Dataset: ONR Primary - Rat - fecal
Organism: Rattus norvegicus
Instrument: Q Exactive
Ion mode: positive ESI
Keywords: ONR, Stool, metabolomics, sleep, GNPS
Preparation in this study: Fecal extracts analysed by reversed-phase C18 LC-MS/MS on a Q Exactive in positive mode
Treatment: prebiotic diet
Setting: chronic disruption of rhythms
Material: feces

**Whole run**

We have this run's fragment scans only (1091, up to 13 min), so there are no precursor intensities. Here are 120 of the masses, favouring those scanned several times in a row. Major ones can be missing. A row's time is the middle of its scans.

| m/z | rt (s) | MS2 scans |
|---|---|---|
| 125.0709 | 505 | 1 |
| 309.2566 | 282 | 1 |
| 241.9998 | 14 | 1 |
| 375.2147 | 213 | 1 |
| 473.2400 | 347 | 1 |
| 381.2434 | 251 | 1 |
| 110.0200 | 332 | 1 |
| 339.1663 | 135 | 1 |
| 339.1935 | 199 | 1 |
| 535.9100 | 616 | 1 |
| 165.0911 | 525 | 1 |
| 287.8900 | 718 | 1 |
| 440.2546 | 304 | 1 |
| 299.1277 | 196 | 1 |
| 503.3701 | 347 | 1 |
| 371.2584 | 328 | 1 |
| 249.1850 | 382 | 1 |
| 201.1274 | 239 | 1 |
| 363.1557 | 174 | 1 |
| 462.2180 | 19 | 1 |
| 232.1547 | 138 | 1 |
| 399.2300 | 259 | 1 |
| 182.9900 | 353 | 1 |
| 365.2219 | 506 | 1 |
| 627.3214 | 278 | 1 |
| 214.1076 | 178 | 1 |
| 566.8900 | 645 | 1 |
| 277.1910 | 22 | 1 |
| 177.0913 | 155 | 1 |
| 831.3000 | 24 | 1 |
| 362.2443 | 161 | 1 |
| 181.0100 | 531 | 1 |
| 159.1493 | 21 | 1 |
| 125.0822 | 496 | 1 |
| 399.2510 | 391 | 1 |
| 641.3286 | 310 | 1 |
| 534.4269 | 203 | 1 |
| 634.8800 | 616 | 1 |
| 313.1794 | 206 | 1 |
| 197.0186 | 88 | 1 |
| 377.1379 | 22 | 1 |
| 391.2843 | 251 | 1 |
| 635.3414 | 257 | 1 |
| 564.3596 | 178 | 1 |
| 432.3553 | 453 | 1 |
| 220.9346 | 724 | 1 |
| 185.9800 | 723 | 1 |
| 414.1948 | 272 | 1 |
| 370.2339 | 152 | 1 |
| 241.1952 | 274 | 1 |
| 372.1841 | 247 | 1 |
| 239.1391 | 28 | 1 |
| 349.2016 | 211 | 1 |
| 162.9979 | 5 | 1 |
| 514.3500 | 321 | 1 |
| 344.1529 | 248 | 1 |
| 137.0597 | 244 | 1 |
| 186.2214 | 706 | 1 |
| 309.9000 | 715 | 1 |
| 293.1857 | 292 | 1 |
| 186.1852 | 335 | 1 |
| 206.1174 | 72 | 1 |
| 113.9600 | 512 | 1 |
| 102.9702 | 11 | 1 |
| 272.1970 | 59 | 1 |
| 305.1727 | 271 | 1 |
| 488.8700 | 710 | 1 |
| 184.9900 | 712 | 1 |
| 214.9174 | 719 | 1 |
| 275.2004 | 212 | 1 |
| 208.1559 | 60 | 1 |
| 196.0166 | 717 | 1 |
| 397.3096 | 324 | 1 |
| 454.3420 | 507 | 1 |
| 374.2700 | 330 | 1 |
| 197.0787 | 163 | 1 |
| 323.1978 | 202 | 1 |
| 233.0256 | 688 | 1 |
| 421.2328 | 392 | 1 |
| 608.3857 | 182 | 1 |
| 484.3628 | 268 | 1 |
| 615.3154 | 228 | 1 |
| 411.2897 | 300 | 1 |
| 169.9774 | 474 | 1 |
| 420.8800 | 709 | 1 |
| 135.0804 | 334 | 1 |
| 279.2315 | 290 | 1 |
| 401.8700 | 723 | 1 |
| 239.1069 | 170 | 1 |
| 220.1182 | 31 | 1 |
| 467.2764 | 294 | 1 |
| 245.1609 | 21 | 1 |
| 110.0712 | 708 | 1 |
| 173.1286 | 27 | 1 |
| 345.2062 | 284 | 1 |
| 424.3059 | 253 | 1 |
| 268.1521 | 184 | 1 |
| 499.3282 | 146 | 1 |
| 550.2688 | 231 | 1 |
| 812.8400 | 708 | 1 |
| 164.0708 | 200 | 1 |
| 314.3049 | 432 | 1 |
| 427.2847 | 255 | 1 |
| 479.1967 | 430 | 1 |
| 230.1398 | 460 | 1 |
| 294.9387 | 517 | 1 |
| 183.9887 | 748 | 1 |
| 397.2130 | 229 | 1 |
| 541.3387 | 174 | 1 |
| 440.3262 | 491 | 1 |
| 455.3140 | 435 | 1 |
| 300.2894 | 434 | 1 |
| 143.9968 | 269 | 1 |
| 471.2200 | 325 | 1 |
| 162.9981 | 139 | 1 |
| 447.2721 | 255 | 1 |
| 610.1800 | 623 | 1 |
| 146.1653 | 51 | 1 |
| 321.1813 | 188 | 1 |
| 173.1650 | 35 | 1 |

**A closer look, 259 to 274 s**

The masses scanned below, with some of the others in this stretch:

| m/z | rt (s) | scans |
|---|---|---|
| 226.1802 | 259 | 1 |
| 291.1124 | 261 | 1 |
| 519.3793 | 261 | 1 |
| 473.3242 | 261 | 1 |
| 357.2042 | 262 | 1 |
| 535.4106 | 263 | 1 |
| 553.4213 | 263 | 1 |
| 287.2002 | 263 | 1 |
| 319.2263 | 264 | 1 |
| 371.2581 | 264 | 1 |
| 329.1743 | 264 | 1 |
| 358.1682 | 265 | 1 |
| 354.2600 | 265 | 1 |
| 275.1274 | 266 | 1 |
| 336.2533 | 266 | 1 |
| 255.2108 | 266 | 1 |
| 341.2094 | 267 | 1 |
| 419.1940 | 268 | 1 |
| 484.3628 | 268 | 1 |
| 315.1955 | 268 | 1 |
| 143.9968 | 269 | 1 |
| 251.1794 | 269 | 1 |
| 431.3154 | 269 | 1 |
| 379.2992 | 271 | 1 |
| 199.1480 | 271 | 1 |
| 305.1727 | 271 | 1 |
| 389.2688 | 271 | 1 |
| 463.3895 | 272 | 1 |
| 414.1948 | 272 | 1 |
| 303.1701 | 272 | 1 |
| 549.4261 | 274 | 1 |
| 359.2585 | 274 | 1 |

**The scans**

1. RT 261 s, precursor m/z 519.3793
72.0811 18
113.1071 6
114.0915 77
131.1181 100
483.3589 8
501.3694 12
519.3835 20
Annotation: Likely formula C30H50N2O5 ([M+H]+, ion C30H51N2O5+). (p = 0.70).
Structure candidates for C30H50N2O5 [M+H]+, most likely first:
0.14 CC(=O)NCCCCNC(=O)CCC(C)C1CCC2C3C(O)CC4CC(O)CCC4(C)C3CC(=O)C12C (in silico)
0.03 CC(=O)NCCCCNC(=O)CCC(C)C1CCC2C3C(=O)C(O)C4CC(O)CCC4(C)C3CCC12C (in silico)
0.83 none of these
Peak assignments:
m/z 72.0811 C4H10N+
m/z 113.1071 C6H13N2+
m/z 114.0915 C6H12NO+
m/z 131.1181 C6H15N2O+
m/z 483.3589 C30H47N2O3+ loss of 2 H2O
m/z 501.3694 C30H49N2O4+ loss of H2O
m/z 519.3835 precursor

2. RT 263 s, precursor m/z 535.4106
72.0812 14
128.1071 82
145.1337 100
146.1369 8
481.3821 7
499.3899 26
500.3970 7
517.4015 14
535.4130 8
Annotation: Likely formula C31H54N2O5 ([M+H]+, ion C31H55N2O5+). (p = 0.94).
Structure candidates for C31H54N2O5 [M+H]+, most likely first:
0.20 CC(=O)NCCCCCNC(=O)CCC(C)C1CCC2C3C(O)C(O)C4CC(O)CCC4(C)C3CCC12C (in silico)
0.80 none of these
Peak assignments:
m/z 72.0812 C4H10N+
m/z 128.1071 C7H14NO+
m/z 145.1337 C7H17N2O+
m/z 499.3899 C31H51N2O3+ loss of 2 H2O
m/z 517.4015 C31H53N2O4+ loss of H2O
m/z 535.4130 precursor

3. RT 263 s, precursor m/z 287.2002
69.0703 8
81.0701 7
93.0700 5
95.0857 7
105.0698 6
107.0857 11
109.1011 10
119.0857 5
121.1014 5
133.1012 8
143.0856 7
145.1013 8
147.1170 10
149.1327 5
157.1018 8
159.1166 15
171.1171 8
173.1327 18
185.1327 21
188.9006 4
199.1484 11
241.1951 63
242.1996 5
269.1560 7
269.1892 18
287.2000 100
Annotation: Ion formula C19H27O2+; adduct and structure open. (p = 1.00).
Peak assignments:
m/z 69.0703 C5H9+
m/z 81.0701 C6H9+
m/z 93.0700 C7H9+ loss of C12H18O2
m/z 95.0857 C7H11+ loss of C12H16O2
m/z 105.0698 C8H9+ loss of C11H18O2
m/z 107.0857 C8H11+ loss of C11H16O2
m/z 109.1011 C8H13+ loss of C11H14O2
m/z 119.0857 C9H11+ loss of C10H16O2
m/z 121.1014 C9H13+ loss of C10H14O2
m/z 133.1012 C10H13+ loss of C9H14O2
m/z 143.0856 C11H11+ loss of C8H16O2
m/z 145.1013 C11H13+ loss of C8H14O2
m/z 147.1170 C11H15+ loss of C8H12O2
m/z 149.1327 C11H17+ loss of C8H10O2
m/z 157.1018 C12H13+ loss of C7H14O2
m/z 159.1166 C12H15+ loss of C7H12O2
m/z 171.1171 C13H15+ loss of C6H12O2
m/z 173.1327 C13H17+ loss of C6H10O2
m/z 185.1327 C14H17+ loss of C5H10O2
m/z 199.1484 C15H19+ loss of C4H8O2
m/z 241.1951 C18H25+ loss of CH2O2
m/z 287.2000 precursor

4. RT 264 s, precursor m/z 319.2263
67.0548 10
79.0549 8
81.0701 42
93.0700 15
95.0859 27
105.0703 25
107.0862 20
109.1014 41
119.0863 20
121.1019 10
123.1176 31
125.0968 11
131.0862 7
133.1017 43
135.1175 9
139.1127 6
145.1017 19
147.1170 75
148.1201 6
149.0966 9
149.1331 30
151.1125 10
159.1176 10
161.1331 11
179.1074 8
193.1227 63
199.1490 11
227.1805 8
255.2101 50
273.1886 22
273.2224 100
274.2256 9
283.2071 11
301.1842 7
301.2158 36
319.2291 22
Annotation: Ion formula C20H31O3+; adduct and structure open. (p = 1.00).
Peak assignments:
m/z 67.0548 C5H7+
m/z 79.0549 C6H7+
m/z 81.0701 C6H9+
m/z 93.0700 C7H9+
m/z 95.0859 C7H11+
m/z 105.0703 C8H9+
m/z 107.0862 C8H11+
m/z 109.1014 C8H13+
m/z 119.0863 C9H11+
m/z 121.1019 C9H13+ loss of C11H18O3
m/z 123.1176 C9H15+ loss of C11H16O3
m/z 125.0968 C8H13O+ loss of C12H18O2
m/z 131.0862 C10H11+ loss of C10H20O3
m/z 133.1017 C10H13+ loss of C10H18O3
m/z 135.1175 C10H15+ loss of C10H16O3
m/z 139.1127 C9H15O+ loss of C11H16O2
m/z 145.1017 C11H13+ loss of C9H18O3
m/z 147.1170 C11H15+ loss of C9H16O3
m/z 149.0966 C10H13O+ loss of C10H18O2
m/z 149.1331 C11H17+ loss of C9H14O3
m/z 151.1125 C10H15O+ loss of C10H16O2
m/z 159.1176 C12H15+ loss of C8H16O3
m/z 161.1331 C12H17+ loss of C8H14O3
m/z 179.1074 C11H15O2+ loss of C9H16O
m/z 193.1227 C12H17O2+ loss of C8H14O
m/z 199.1490 C15H19+ loss of C5H12O3
m/z 227.1805 C17H23+ loss of C3H8O3
m/z 255.2101 C19H27+ loss of CH2O2 + H2O
m/z 273.2224 C19H29O+ loss of CH2O2
m/z 301.2158 C20H29O2+ loss of H2O
m/z 319.2291 precursor

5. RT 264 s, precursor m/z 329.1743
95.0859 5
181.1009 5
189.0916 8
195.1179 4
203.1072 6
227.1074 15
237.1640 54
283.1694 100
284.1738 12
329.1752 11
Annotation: Ion formula C20H25O4+; adduct and structure open. (p = 1.00).
Peak assignments:
m/z 95.0859 C7H11+
m/z 181.1009 C14H13+ loss of C6H12O4
m/z 189.0916 C12H13O2+ loss of C8H12O2
m/z 195.1179 C15H15+ loss of C5H10O4
m/z 203.1072 C13H15O2+ loss of C7H10O2
m/z 227.1074 C15H15O2+ loss of C5H10O2
m/z 237.1640 C18H21+ loss of C2H4O4
m/z 283.1694 C19H23O2+ loss of CH2O2
m/z 329.1752 precursor

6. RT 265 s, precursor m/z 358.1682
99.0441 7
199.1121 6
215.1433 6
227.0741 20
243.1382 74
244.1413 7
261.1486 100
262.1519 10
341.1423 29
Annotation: Ion formula C17H28NO5S+; adduct and structure open. (p = 0.97).
Peak assignments:
m/z 99.0441 C5H7O2+
m/z 199.1121 C14H15O+
m/z 215.1433 C15H19O+
m/z 227.0741 C11H15O3S+ loss of C6H13NO2
m/z 243.1382 C16H19O2+
m/z 261.1486 C16H21O3+
m/z 341.1423 C17H25O5S+ loss of NH3

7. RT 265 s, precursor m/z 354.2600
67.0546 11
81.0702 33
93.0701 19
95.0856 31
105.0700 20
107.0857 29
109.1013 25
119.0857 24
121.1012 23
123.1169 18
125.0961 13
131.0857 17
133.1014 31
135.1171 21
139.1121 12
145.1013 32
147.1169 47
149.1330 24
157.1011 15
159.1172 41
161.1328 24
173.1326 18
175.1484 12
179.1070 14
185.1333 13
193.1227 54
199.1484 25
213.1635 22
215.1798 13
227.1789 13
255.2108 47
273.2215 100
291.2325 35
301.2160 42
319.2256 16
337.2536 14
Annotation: Small ions: 149.1330 C11H17+, 147.1169 C11H15+, 145.1013 C11H13+, 139.1121 C9H15O+, 135.1171 C10H15+, 133.1014 C10H13+, 131.0857 C10H11+, 125.0961 C8H13O+, 123.1169 C9H15+, 121.1012 C9H13+, 119.0857 C9H11+, 109.1013 C8H13+, 107.0857 C8H11+, 105.0700 C8H9+, 95.0856 C7H11+, 93.0701 C7H9+, 81.0702 C6H9+, 67.0546 C5H7+.

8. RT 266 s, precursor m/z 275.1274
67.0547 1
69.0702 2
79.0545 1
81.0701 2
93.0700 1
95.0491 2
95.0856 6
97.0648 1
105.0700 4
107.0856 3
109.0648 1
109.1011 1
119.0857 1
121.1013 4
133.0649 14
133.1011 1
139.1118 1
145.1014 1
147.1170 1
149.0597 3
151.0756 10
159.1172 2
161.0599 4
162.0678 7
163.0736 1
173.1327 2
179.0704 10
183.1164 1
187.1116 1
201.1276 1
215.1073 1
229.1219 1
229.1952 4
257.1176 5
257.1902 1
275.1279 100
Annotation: Ion formula C16H19O4+; adduct and structure open. (p = 1.00).
Peak assignments:
m/z 67.0547 C5H7+
m/z 69.0702 C5H9+
m/z 79.0545 C6H7+ loss of C10H12O4
m/z 81.0701 C6H9+ loss of C10H10O4
m/z 93.0700 C7H9+ loss of C9H10O4
m/z 95.0491 C6H7O+ loss of C10H12O3
m/z 95.0856 C7H11+ loss of C9H8O4
m/z 97.0648 C6H9O+ loss of C10H10O3
m/z 105.0700 C8H9+ loss of C8H10O4
m/z 107.0856 C8H11+ loss of C8H8O4
m/z 109.0648 C7H9O+ loss of C9H10O3
m/z 109.1011 C8H13+ loss of C8H6O4
m/z 119.0857 C9H11+ loss of C7H8O4
m/z 121.1013 C9H13+ loss of C7H6O4
m/z 133.0649 C9H9O+ loss of C7H10O3
m/z 133.1011 C10H13+ loss of C6H6O4
m/z 139.1118 C9H15O+ loss of C7H4O3
m/z 145.1014 C11H13+ loss of C5H6O4
m/z 147.1170 C11H15+ loss of C5H4O4
m/z 149.0597 C9H9O2+ loss of C7H10O2
m/z 151.0756 C9H11O2+ loss of C7H8O2
m/z 159.1172 C12H15+ loss of C4H4O4
m/z 161.0599 C10H9O2+ loss of C6H10O2
m/z 162.0678 C10H10O2+•
m/z 173.1327 C13H17+ loss of C3H2O4
m/z 179.0704 C10H11O3+ loss of C6H8O
m/z 183.1164 C14H15+ loss of C2H4O4
m/z 187.1116 C13H15O+ loss of C3H4O3
m/z 201.1276 C14H17O+ loss of C2H2O3
m/z 215.1073 C14H15O2+ loss of C2H4O2
m/z 229.1219 C15H17O2+ loss of CH2O2
m/z 257.1176 C16H17O3+ loss of H2O
m/z 275.1279 precursor

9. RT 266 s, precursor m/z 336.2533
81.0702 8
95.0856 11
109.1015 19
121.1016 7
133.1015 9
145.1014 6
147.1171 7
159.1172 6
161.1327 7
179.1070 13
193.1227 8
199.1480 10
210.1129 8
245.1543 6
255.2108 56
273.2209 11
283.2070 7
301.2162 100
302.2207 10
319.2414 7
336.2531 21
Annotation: Likely formula C20H30O3 ([M+NH4]+, ion C20H34NO3+). (p = 0.94).
Peak assignments:
m/z 81.0702 C6H9+
m/z 95.0856 C7H11+
m/z 109.1015 C8H13+
m/z 121.1016 C9H13+
m/z 133.1015 C10H13+
m/z 145.1014 C11H13+ loss of C9H21NO3
m/z 147.1171 C11H15+ loss of C9H19NO3
m/z 159.1172 C12H15+ loss of C8H19NO3
m/z 161.1327 C12H17+ loss of C8H17NO3
m/z 179.1070 C11H15O2+ loss of C9H19NO
m/z 193.1227 C12H17O2+ loss of C8H17NO
m/z 210.1129 C11H16NO3+ loss of C9H18
m/z 255.2108 C19H27+
m/z 273.2209 C19H29O+ loss of CH5NO2
m/z 283.2070 C20H27O+ loss of 2 H2O + NH3
m/z 301.2162 C20H29O2+ loss of H2O + NH3
m/z 336.2531 precursor

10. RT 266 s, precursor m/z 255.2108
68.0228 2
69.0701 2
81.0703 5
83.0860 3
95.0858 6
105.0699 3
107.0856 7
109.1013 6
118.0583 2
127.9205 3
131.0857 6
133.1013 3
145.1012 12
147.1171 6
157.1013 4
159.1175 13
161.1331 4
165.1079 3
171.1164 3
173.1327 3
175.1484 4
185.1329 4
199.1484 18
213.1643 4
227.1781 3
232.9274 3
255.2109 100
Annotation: Ion formula C19H27+; adduct and structure open. (p = 1.00). Likely class: Steroids and steroid derivatives.
Peak assignments:
m/z 69.0701 C5H9+ loss of C14H18
m/z 81.0703 C6H9+ loss of C13H18
m/z 83.0860 C6H11+ loss of C13H16
m/z 95.0858 C7H11+ loss of C12H16
m/z 105.0699 C8H9+ loss of C11H18
m/z 107.0856 C8H11+ loss of C11H16
m/z 109.1013 C8H13+ loss of C11H14
m/z 131.0857 C10H11+ loss of C9H16
m/z 133.1013 C10H13+ loss of C9H14
m/z 145.1012 C11H13+ loss of C8H14
m/z 147.1171 C11H15+ loss of C8H12
m/z 157.1013 C12H13+ loss of C7H14
m/z 159.1175 C12H15+ loss of C7H12
m/z 161.1331 C12H17+ loss of C7H10
m/z 171.1164 C13H15+ loss of C6H12
m/z 173.1327 C13H17+ loss of C6H10
m/z 175.1484 C13H19+ loss of C6H8
m/z 185.1329 C14H17+ loss of C5H10
m/z 199.1484 C15H19+ loss of C4H8
m/z 213.1643 C16H21+ loss of C3H6
m/z 255.2109 precursor

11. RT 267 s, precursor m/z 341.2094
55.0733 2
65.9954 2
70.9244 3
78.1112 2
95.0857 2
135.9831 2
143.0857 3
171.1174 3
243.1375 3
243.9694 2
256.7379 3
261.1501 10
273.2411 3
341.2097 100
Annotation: Comes out with scan 9, and together they fit one molecule, C20H30O3, as [M+NH4]+ there and [M+Na]+ here. That would make the ion C20H30NaO3+.

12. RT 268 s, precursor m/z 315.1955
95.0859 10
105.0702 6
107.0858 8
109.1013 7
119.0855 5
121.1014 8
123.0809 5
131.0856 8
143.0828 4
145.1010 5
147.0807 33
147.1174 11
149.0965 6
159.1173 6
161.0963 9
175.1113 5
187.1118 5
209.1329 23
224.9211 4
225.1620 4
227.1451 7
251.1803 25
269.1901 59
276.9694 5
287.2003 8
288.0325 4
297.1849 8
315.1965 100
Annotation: Ion formula C20H27O3+; adduct and structure open. (p = 1.00). Likely class: Prenol lipids.
Peak assignments:
m/z 95.0859 C7H11+
m/z 105.0702 C8H9+
m/z 107.0858 C8H11+
m/z 109.1013 C8H13+
m/z 119.0855 C9H11+ loss of C11H16O3
m/z 121.1014 C9H13+ loss of C11H14O3
m/z 123.0809 C8H11O+ loss of C12H16O2
m/z 131.0856 C10H11+ loss of C10H16O3
m/z 145.1010 C11H13+ loss of C9H14O3
m/z 147.0807 C10H11O+ loss of C10H16O2
m/z 147.1174 C11H15+ loss of C9H12O3
m/z 149.0965 C10H13O+ loss of C10H14O2
m/z 159.1173 C12H15+ loss of C8H12O3
m/z 161.0963 C11H13O+ loss of C9H14O2
m/z 175.1113 C12H15O+ loss of C8H12O2
m/z 187.1118 C13H15O+ loss of C7H12O2
m/z 209.1329 C16H17+ loss of C4H10O3
m/z 251.1803 C19H23+ loss of CH2O2 + H2O
m/z 269.1901 C19H25O+ loss of CH2O2
m/z 287.2003 C19H27O2+ loss of CO
m/z 297.1849 C20H25O2+ loss of H2O
m/z 315.1965 precursor

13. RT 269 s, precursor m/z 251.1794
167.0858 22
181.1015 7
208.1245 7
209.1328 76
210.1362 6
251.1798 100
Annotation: Ion formula C19H23+; adduct and structure open. (p = 1.00).
Peak assignments:
m/z 167.0858 C13H11+ loss of C6H12
m/z 181.1015 C14H13+ loss of C5H10
m/z 209.1328 C16H17+ loss of C3H6
m/z 251.1798 precursor

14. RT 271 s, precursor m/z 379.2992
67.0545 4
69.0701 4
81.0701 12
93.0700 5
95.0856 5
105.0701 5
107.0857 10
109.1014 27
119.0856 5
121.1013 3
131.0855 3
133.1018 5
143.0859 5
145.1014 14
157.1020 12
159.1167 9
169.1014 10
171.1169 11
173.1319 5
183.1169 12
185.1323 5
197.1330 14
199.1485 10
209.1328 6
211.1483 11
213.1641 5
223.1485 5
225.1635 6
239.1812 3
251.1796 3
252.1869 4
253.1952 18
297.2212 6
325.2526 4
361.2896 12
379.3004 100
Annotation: Likely formula C27H42O3 ([M+H-2H2O]+, ion C27H39O+). (p = 0.76).
Peak assignments:
m/z 67.0545 C5H7+
m/z 69.0701 C5H9+
m/z 81.0701 C6H9+
m/z 93.0700 C7H9+
m/z 95.0856 C7H11+
m/z 105.0701 C8H9+
m/z 107.0857 C8H11+
m/z 109.1014 C8H13+
m/z 119.0856 C9H11+
m/z 121.1013 C9H13+
m/z 131.0855 C10H11+
m/z 133.1018 C10H13+
m/z 143.0859 C11H11+
m/z 145.1014 C11H13+
m/z 157.1020 C12H13+
m/z 159.1167 C12H15+
m/z 169.1014 C13H13+
m/z 171.1169 C13H15+
m/z 173.1319 C13H17+
m/z 183.1169 C14H15+ loss of C13H24O
m/z 185.1323 C14H17+ loss of C13H22O
m/z 197.1330 C15H17+ loss of C12H22O
m/z 199.1485 C15H19+ loss of C12H20O
m/z 209.1328 C16H17+ loss of C11H22O
m/z 211.1483 C16H19+ loss of C11H20O
m/z 213.1641 C16H21+ loss of C11H18O
m/z 223.1485 C17H19+ loss of C10H20O
m/z 225.1635 C17H21+ loss of C10H18O
m/z 251.1796 C19H23+ loss of C8H16O
m/z 252.1869 C19H24+•
m/z 253.1952 C19H25+ loss of C8H14O
m/z 297.2212 C21H29O+ loss of C6H10
m/z 325.2526 C23H33O+ loss of C4H6
m/z 361.2896 C27H37+ loss of H2O
m/z 379.3004 precursor

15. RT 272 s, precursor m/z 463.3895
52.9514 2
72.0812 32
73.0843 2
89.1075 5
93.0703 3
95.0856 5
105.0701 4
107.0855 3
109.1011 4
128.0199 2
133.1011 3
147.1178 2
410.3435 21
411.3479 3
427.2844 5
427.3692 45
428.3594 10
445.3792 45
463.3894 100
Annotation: Likely formula C28H50N2O3 ([M+H]+, ion C28H51N2O3+). (p = 0.97).
Peak assignments:
m/z 72.0812 C4H10N+
m/z 89.1075 C4H13N2+
m/z 93.0703 C7H9+
m/z 95.0856 C7H11+
m/z 105.0701 C8H9+
m/z 107.0855 C8H11+
m/z 109.1011 C8H13+
m/z 133.1011 C10H13+
m/z 147.1178 C11H15+
m/z 410.3435 C28H44NO+ loss of 2 H2O + NH3
m/z 427.3692 C28H47N2O+ loss of 2 H2O
m/z 445.3792 C28H49N2O2+ loss of H2O
m/z 463.3894 precursor

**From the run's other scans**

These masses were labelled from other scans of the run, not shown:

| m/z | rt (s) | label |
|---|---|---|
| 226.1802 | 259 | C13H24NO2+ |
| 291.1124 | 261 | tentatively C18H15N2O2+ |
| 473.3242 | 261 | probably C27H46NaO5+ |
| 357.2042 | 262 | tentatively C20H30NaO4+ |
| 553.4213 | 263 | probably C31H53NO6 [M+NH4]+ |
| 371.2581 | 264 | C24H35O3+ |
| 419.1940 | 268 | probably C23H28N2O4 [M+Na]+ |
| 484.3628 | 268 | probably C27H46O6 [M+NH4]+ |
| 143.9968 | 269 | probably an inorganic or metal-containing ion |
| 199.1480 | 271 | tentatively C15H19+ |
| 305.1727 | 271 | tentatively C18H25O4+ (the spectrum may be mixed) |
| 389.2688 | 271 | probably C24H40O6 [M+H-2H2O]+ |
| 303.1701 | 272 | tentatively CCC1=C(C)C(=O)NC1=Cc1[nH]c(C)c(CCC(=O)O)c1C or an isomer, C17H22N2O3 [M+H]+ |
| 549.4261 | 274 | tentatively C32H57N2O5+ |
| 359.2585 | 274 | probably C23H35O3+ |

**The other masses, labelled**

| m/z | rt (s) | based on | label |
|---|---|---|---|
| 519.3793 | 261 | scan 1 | probably C30H50N2O5 [M+H]+ |
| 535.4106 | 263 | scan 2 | probably C31H54N2O5 [M+H]+ |
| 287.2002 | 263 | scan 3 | C19H27O2+ |
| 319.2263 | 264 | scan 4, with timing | probably [M+H]+ of the molecule that gives 336.2533 (C20H30O3) |
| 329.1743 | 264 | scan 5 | C20H25O4+ |
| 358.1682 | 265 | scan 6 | C17H28NO5S+ |
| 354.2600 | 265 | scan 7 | unknown |
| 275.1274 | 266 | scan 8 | C16H19O4+ |
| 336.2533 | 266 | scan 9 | probably C20H30O3 [M+NH4]+ |
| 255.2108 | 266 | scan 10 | C19H27+ |
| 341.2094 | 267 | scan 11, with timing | probably [M+Na]+ of the molecule that gives 336.2533 (C20H30O3) |
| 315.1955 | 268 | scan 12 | C20H27O3+ |
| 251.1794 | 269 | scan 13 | C19H23+ |
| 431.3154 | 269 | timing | probably [M+H-2H2O]+ of the molecule that gives 484.3628 (C27H46O6) |
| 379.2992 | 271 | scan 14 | probably C27H42O3 [M+H-2H2O]+ |
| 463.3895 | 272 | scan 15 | probably C28H50N2O3 [M+H]+ |
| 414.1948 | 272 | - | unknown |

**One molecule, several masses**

- At 266 s, 3 masses probably come from one molecule, C20H30O3: 336.2533 [M+NH4]+, 319.2263 [M+H]+ and 341.2094 [M+Na]+.
- At 268 s, 2 masses probably come from one molecule, C27H46O6: 484.3628 [M+NH4]+ and 431.3154 [M+H-2H2O]+.